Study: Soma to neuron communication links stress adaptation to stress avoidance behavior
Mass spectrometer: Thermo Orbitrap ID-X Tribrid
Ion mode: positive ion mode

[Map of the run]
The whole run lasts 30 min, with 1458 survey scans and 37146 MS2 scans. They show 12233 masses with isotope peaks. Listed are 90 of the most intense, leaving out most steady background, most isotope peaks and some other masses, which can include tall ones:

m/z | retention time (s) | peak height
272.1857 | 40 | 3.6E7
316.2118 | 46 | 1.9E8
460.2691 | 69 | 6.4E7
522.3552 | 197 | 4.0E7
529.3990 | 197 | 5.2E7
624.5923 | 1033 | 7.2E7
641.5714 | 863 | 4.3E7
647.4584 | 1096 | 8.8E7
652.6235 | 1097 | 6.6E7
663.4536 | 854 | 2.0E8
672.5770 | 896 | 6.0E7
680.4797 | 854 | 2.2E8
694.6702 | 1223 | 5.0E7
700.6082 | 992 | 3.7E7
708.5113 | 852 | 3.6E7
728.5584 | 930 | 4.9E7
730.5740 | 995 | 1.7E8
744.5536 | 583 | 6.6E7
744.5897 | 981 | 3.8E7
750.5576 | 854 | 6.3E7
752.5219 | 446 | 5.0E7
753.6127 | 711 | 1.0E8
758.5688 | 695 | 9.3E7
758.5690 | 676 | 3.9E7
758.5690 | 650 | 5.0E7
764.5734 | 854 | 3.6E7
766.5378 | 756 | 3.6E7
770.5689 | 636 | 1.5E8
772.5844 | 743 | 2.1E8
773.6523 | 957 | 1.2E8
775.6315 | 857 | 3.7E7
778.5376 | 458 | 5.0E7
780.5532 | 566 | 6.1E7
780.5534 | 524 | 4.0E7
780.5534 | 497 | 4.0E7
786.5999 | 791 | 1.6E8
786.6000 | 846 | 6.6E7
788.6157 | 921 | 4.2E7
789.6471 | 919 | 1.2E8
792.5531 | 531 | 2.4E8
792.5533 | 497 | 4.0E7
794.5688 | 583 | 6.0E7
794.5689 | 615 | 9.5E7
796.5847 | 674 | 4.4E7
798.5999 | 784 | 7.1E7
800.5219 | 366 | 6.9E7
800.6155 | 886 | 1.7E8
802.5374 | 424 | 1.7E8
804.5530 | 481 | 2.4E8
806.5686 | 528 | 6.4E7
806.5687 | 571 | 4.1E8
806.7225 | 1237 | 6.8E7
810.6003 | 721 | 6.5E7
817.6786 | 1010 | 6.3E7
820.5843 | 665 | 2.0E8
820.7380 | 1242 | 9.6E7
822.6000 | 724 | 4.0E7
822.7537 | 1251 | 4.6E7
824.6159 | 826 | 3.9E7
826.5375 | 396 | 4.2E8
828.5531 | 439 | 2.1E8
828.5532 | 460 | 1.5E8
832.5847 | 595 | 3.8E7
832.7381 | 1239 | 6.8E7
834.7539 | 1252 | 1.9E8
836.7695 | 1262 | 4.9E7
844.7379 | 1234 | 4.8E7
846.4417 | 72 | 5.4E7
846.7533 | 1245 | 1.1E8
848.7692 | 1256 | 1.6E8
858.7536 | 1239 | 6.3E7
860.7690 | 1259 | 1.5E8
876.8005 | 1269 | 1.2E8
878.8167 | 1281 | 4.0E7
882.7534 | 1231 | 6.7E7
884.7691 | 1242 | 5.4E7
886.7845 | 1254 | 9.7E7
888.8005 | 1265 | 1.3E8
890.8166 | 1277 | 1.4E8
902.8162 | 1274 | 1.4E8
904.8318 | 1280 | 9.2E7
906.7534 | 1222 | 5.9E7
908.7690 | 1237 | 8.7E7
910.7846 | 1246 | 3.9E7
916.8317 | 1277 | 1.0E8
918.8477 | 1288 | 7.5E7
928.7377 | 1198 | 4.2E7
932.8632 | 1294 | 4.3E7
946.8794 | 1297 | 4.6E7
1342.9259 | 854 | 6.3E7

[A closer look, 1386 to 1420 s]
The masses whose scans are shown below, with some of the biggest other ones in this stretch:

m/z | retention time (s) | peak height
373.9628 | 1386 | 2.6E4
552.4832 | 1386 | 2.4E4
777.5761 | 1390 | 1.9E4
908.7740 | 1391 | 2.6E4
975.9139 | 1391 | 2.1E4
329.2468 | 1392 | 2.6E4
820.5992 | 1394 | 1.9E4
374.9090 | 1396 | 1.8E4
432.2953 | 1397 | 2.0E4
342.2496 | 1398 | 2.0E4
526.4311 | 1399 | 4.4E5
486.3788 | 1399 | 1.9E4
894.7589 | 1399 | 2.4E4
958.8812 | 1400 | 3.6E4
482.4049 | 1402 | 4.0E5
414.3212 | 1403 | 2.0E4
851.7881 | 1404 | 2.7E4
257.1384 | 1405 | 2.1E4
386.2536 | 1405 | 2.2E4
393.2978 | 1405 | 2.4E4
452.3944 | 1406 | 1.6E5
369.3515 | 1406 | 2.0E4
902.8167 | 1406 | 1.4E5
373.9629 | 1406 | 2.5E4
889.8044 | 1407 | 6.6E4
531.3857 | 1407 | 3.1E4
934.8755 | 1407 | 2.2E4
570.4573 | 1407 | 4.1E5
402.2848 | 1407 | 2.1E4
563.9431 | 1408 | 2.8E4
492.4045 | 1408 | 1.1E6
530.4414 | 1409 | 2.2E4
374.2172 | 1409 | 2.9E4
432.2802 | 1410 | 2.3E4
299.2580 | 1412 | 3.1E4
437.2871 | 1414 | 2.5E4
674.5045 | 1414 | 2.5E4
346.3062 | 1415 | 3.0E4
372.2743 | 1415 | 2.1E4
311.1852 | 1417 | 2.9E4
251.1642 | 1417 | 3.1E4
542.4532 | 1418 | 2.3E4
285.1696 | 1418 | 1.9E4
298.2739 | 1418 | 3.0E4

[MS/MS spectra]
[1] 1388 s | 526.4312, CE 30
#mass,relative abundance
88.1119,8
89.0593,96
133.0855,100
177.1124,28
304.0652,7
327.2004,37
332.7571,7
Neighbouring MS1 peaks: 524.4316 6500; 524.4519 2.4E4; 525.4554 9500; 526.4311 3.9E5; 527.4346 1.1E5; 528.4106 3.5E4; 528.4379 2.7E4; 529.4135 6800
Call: Ion C27H60NO8+, likely [M+NH4]+ of C27H56O8; structure open.
Ranked candidates for C27H56O8 [M+NH4]+: CCCCCCCCCCCCCOCCOCCOCCOCCOCCOCCOCCO: 19%; CCCCCCCCCCCC(C)OCCOCCOCCOCCOCCOCCOCCO (in silico): 10%; none of these: 71%
Fragment ions: m/z 327.2004 C14H31O8+

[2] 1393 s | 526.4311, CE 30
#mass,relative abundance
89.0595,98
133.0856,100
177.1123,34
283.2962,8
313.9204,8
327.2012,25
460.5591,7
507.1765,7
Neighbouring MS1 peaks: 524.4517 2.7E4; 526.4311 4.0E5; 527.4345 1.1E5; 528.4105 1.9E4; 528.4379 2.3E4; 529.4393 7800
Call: Ion C27H60NO8+, likely [M+NH4]+ of C27H56O8; structure open.
Ranked candidates for C27H56O8 [M+NH4]+: CCCCCCCCCCCCCOCCOCCOCCOCCOCCOCCOCCO: 19%; CCCCCCCCCCCC(C)OCCOCCOCCOCCOCCOCCOCCO (in silico): 10%; none of these: 71%
Fragment ions: m/z 327.2012 C14H31O8+

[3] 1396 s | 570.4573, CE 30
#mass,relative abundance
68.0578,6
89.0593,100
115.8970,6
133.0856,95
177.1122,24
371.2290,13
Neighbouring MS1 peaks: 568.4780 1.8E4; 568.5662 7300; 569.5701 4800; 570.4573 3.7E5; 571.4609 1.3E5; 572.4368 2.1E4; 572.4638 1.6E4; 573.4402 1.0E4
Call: Ion C29H64NO9+, likely [M+NH4]+ of C29H60O9; structure open. Likely class: Organooxygen compounds.
Ranked candidates for C29H60O9 [M+NH4]+: CCCCCCCCCCCC(C)OCCOCCOCCOCCOCCOCCOCCOCCO: 26%; CCCCCCCCCCCCCOCCOCCOCCOCCOCCOCCOCCOCCO: 14%; CCCCCCCCCCC(CC)OCCOCCOCCOCCOCCOCCOCCOCCO (in silico): 4%; CCCCCCC(CCCCCC)OCCOCCOCCOCCOCCOCCOCCOCCO (in silico): 3%; none of these: 53%
Fragment ions: m/z 89.0593 C4H9O2+; m/z 133.0856 C6H13O3+; m/z 177.1122 C8H17O4+

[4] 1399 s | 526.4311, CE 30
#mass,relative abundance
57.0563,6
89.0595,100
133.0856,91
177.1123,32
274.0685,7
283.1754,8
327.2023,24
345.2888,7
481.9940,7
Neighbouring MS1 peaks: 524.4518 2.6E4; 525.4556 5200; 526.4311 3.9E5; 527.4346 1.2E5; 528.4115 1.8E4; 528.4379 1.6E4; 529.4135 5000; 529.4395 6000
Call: Ion C27H60NO8+, likely [M+NH4]+ of C27H56O8; structure open.
Ranked candidates for C27H56O8 [M+NH4]+: CCCCCCCCCCCCCOCCOCCOCCOCCOCCOCCOCCO: 19%; CCCCCCCCCCCC(C)OCCOCCOCCOCCOCCOCCOCCO (in silico): 10%; none of these: 71%
Fragment ions: m/z 283.1754 C12H27O7+

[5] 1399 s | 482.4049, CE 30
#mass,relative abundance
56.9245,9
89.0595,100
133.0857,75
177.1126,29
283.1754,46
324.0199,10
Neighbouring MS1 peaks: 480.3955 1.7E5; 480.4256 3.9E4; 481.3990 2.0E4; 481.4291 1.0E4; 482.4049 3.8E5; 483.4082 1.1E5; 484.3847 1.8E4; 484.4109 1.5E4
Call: Ion C25H56NO7+, likely [M+NH4]+ of C25H52O7; structure open. Likely class: Organooxygen compounds.
Ranked candidates for C25H52O7 [M+NH4]+: CCCCCCCCCCCCCOCCOCCOCCOCCOCCOCCO: 28%; CCCCCCCCCCCC(C)OCCOCCOCCOCCOCCOCCO (in silico): 6%; none of these: 66%
Fragment ions: m/z 283.1754 C12H27O7+

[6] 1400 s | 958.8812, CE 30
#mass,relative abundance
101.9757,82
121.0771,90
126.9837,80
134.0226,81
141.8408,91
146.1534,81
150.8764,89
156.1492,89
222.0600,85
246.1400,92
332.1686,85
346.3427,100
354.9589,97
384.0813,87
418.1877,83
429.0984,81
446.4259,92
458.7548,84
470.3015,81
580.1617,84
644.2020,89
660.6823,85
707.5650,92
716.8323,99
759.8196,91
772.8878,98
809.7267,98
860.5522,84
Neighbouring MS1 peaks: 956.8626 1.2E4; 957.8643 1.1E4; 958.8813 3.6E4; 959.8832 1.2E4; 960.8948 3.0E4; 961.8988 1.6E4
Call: Tentative composition C61H116NO6+. This scan alone may not settle the call. Much of the strong signal is not assigned to this ion.

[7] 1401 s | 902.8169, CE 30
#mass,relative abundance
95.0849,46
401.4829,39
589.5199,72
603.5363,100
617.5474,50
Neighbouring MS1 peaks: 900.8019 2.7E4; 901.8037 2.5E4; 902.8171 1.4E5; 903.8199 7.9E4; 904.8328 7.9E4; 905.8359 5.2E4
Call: Level 3: TG 54:3 | C57H104O6 | [M+NH4]+. Only the total of carbons and double bonds is known.
Fragment ions: m/z 95.0849 C7H11+; m/z 617.5474 C40H73O4+

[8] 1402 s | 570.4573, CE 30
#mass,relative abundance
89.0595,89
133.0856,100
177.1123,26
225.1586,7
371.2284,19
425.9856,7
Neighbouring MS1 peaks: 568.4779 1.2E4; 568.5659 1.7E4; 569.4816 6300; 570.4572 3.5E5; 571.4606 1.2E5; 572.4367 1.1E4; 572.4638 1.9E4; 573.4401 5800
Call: Ion C29H64NO9+, likely [M+NH4]+ of C29H60O9; structure open.
Ranked candidates for C29H60O9 [M+NH4]+: CCCCCCCCCCCC(C)OCCOCCOCCOCCOCCOCCOCCOCCO: 26%; CCCCCCCCCCCCCOCCOCCOCCOCCOCCOCCOCCOCCO: 14%; CCCCCCCCCCC(CC)OCCOCCOCCOCCOCCOCCOCCOCCO (in silico): 4%; CCCCCCC(CCCCCC)OCCOCCOCCOCCOCCOCCOCCOCCO (in silico): 3%; none of these: 53%
Fragment ions: m/z 89.0595 C4H9O2+; m/z 133.0856 C6H13O3+; m/z 177.1123 C8H17O4+

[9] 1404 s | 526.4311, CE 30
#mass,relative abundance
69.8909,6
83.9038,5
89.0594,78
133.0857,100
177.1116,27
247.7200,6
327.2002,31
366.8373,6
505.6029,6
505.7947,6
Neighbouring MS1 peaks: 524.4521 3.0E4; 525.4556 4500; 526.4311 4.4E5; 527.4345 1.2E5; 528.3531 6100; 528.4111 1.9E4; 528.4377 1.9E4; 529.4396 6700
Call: Ion C27H60NO8+, likely [M+NH4]+ of C27H56O8; structure open.
Ranked candidates for C27H56O8 [M+NH4]+: CCCCCCCCCCCCCOCCOCCOCCOCCOCCOCCOCCO: 19%; CCCCCCCCCCCC(C)OCCOCCOCCOCCOCCOCCOCCO (in silico): 10%; none of these: 71%
Fragment ions: m/z 327.2002 C14H31O8+

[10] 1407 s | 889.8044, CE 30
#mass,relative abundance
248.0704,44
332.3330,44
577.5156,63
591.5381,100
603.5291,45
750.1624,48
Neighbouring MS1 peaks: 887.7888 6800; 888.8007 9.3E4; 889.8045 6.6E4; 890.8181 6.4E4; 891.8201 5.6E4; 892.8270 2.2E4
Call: The ion is C56H106NO6+. The selected precursor is its M+1 isotope peak.

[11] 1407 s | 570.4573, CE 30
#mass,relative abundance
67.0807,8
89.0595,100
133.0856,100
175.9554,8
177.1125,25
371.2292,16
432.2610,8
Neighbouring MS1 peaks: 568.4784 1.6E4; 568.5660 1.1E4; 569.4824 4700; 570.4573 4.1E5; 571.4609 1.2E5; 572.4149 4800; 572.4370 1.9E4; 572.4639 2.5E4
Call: Ion C29H64NO9+, likely [M+NH4]+ of C29H60O9; structure open.
Ranked candidates for C29H60O9 [M+NH4]+: CCCCCCCCCCCC(C)OCCOCCOCCOCCOCCOCCOCCOCCO: 26%; CCCCCCCCCCCCCOCCOCCOCCOCCOCCOCCOCCOCCO: 14%; CCCCCCCCCCC(CC)OCCOCCOCCOCCOCCOCCOCCOCCO (in silico): 4%; CCCCCCC(CCCCCC)OCCOCCOCCOCCOCCOCCOCCOCCO (in silico): 3%; none of these: 53%
Fragment ions: m/z 89.0595 C4H9O2+; m/z 133.0856 C6H13O3+; m/z 177.1125 C8H17O4+

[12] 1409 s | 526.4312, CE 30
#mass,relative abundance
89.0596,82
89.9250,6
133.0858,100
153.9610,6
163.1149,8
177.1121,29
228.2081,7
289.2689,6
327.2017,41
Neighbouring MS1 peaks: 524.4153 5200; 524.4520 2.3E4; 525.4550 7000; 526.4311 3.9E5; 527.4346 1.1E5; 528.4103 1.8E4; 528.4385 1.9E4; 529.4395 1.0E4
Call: Ion C27H60NO8+, likely [M+NH4]+ of C27H56O8; structure open.
Ranked candidates for C27H56O8 [M+NH4]+: CCCCCCCCCCCCCOCCOCCOCCOCCOCCOCCOCCO: 19%; CCCCCCCCCCCC(C)OCCOCCOCCOCCOCCOCCOCCO (in silico): 10%; none of these: 71%

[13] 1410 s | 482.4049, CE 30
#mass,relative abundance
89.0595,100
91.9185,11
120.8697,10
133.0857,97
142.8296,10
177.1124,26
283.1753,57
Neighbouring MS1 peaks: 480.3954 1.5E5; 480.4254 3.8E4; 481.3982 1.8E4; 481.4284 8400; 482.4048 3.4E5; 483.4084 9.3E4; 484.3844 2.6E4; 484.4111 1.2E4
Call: Ion C25H56NO7+, likely [M+NH4]+ of C25H52O7; structure open. Likely class: Organooxygen compounds.
Ranked candidates for C25H52O7 [M+NH4]+: CCCCCCCCCCCCCOCCOCCOCCOCCOCCOCCO: 28%; CCCCCCCCCCCC(C)OCCOCCOCCOCCOCCOCCO (in silico): 6%; none of these: 66%
Fragment ions: m/z 283.1753 C12H27O7+

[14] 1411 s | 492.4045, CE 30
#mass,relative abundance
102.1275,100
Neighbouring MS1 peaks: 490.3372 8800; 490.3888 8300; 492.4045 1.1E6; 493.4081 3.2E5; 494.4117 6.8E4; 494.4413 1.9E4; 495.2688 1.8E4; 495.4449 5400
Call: Tentative composition C30H54NO4+.
Fragment ions: m/z 102.1275 C6H16N+

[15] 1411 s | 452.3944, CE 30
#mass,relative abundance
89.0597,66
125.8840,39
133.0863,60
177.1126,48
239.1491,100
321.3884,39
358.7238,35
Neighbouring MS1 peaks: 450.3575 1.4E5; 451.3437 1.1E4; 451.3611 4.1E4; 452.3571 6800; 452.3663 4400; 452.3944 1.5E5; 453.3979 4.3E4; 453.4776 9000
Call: Ion C24H54NO6+, likely [M+NH4]+ of C24H50O6; structure open.
Fragment ions: m/z 239.1491 C10H23O6+

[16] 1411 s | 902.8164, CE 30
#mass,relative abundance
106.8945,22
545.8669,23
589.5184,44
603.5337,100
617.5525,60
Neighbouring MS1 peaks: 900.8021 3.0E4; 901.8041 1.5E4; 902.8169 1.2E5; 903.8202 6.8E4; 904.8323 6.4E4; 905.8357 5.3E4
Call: [M+NH4]+ of TG 54:3, C57H104O6 (rule-based lipid annotation).
Fragment ions: m/z 589.5184 C38H69O4+; m/z 603.5337 C39H71O4+

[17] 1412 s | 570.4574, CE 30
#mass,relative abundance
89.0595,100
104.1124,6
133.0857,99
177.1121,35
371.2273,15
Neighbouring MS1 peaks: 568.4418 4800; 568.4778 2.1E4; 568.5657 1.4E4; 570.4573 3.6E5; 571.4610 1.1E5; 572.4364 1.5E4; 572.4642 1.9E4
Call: Ion C29H64NO9+, likely [M+NH4]+ of C29H60O9; structure open. Likely class: Organooxygen compounds.
Ranked candidates for C29H60O9 [M+NH4]+: CCCCCCCCCCCC(C)OCCOCCOCCOCCOCCOCCOCCOCCO: 26%; CCCCCCCCCCCCCOCCOCCOCCOCCOCCOCCOCCOCCO: 14%; CCCCCCCCCCC(CC)OCCOCCOCCOCCOCCOCCOCCOCCO (in silico): 4%; CCCCCCC(CCCCCC)OCCOCCOCCOCCOCCOCCOCCOCCO (in silico): 3%; none of these: 53%
Fragment ions: m/z 89.0595 C4H9O2+; m/z 133.0857 C6H13O3+; m/z 177.1121 C8H17O4+; m/z 371.2273 C16H35O9+

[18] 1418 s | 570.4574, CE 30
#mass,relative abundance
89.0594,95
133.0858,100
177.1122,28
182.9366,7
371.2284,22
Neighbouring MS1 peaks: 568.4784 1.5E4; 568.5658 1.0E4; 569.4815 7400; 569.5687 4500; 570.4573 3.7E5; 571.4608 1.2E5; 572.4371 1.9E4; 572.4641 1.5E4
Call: Ion C29H64NO9+, likely [M+NH4]+ of C29H60O9; structure open. Likely class: Organooxygen compounds.
Ranked candidates for C29H60O9 [M+NH4]+: CCCCCCCCCCCC(C)OCCOCCOCCOCCOCCOCCOCCOCCO: 26%; CCCCCCCCCCCCCOCCOCCOCCOCCOCCOCCOCCOCCO: 14%; CCCCCCCCCCC(CC)OCCOCCOCCOCCOCCOCCOCCOCCO (in silico): 4%; CCCCCCC(CCCCCC)OCCOCCOCCOCCOCCOCCOCCOCCO (in silico): 3%; none of these: 53%
Fragment ions: m/z 89.0594 C4H9O2+; m/z 133.0858 C6H13O3+; m/z 177.1122 C8H17O4+

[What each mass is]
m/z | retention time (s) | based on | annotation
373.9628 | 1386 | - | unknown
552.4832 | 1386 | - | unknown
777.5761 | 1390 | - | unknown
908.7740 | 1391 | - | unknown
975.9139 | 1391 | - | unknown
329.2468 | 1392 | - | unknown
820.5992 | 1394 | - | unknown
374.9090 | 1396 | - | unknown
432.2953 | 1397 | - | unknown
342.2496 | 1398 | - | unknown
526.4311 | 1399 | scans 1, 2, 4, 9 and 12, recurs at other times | probably C27H56O8 [M+NH4]+ (perhaps background, or a peak's tail)
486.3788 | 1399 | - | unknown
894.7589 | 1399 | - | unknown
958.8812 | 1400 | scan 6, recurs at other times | tentatively C61H116NO6+ (the spectrum may be mixed) (perhaps background, or a peak's tail)
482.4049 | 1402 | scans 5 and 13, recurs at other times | probably C25H52O7 [M+NH4]+ (perhaps background, or a peak's tail)
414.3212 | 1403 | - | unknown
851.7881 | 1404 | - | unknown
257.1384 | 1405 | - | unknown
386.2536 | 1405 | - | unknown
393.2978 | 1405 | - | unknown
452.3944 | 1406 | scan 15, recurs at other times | probably C24H50O6 [M+NH4]+ (perhaps background, or a peak's tail)
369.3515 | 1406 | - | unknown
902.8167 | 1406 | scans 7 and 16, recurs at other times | TG 54:3, C57H104O6 [M+NH4]+ (perhaps background, or a peak's tail)
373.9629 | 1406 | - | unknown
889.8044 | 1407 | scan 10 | perhaps an isotope peak of C56H106NO6+
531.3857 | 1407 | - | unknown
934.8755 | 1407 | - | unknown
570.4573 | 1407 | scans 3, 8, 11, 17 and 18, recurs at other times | probably C29H60O9 [M+NH4]+ (perhaps background, or a peak's tail)
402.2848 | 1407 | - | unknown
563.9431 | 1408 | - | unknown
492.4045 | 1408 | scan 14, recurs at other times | tentatively C30H54NO4+ (perhaps background, or a peak's tail)
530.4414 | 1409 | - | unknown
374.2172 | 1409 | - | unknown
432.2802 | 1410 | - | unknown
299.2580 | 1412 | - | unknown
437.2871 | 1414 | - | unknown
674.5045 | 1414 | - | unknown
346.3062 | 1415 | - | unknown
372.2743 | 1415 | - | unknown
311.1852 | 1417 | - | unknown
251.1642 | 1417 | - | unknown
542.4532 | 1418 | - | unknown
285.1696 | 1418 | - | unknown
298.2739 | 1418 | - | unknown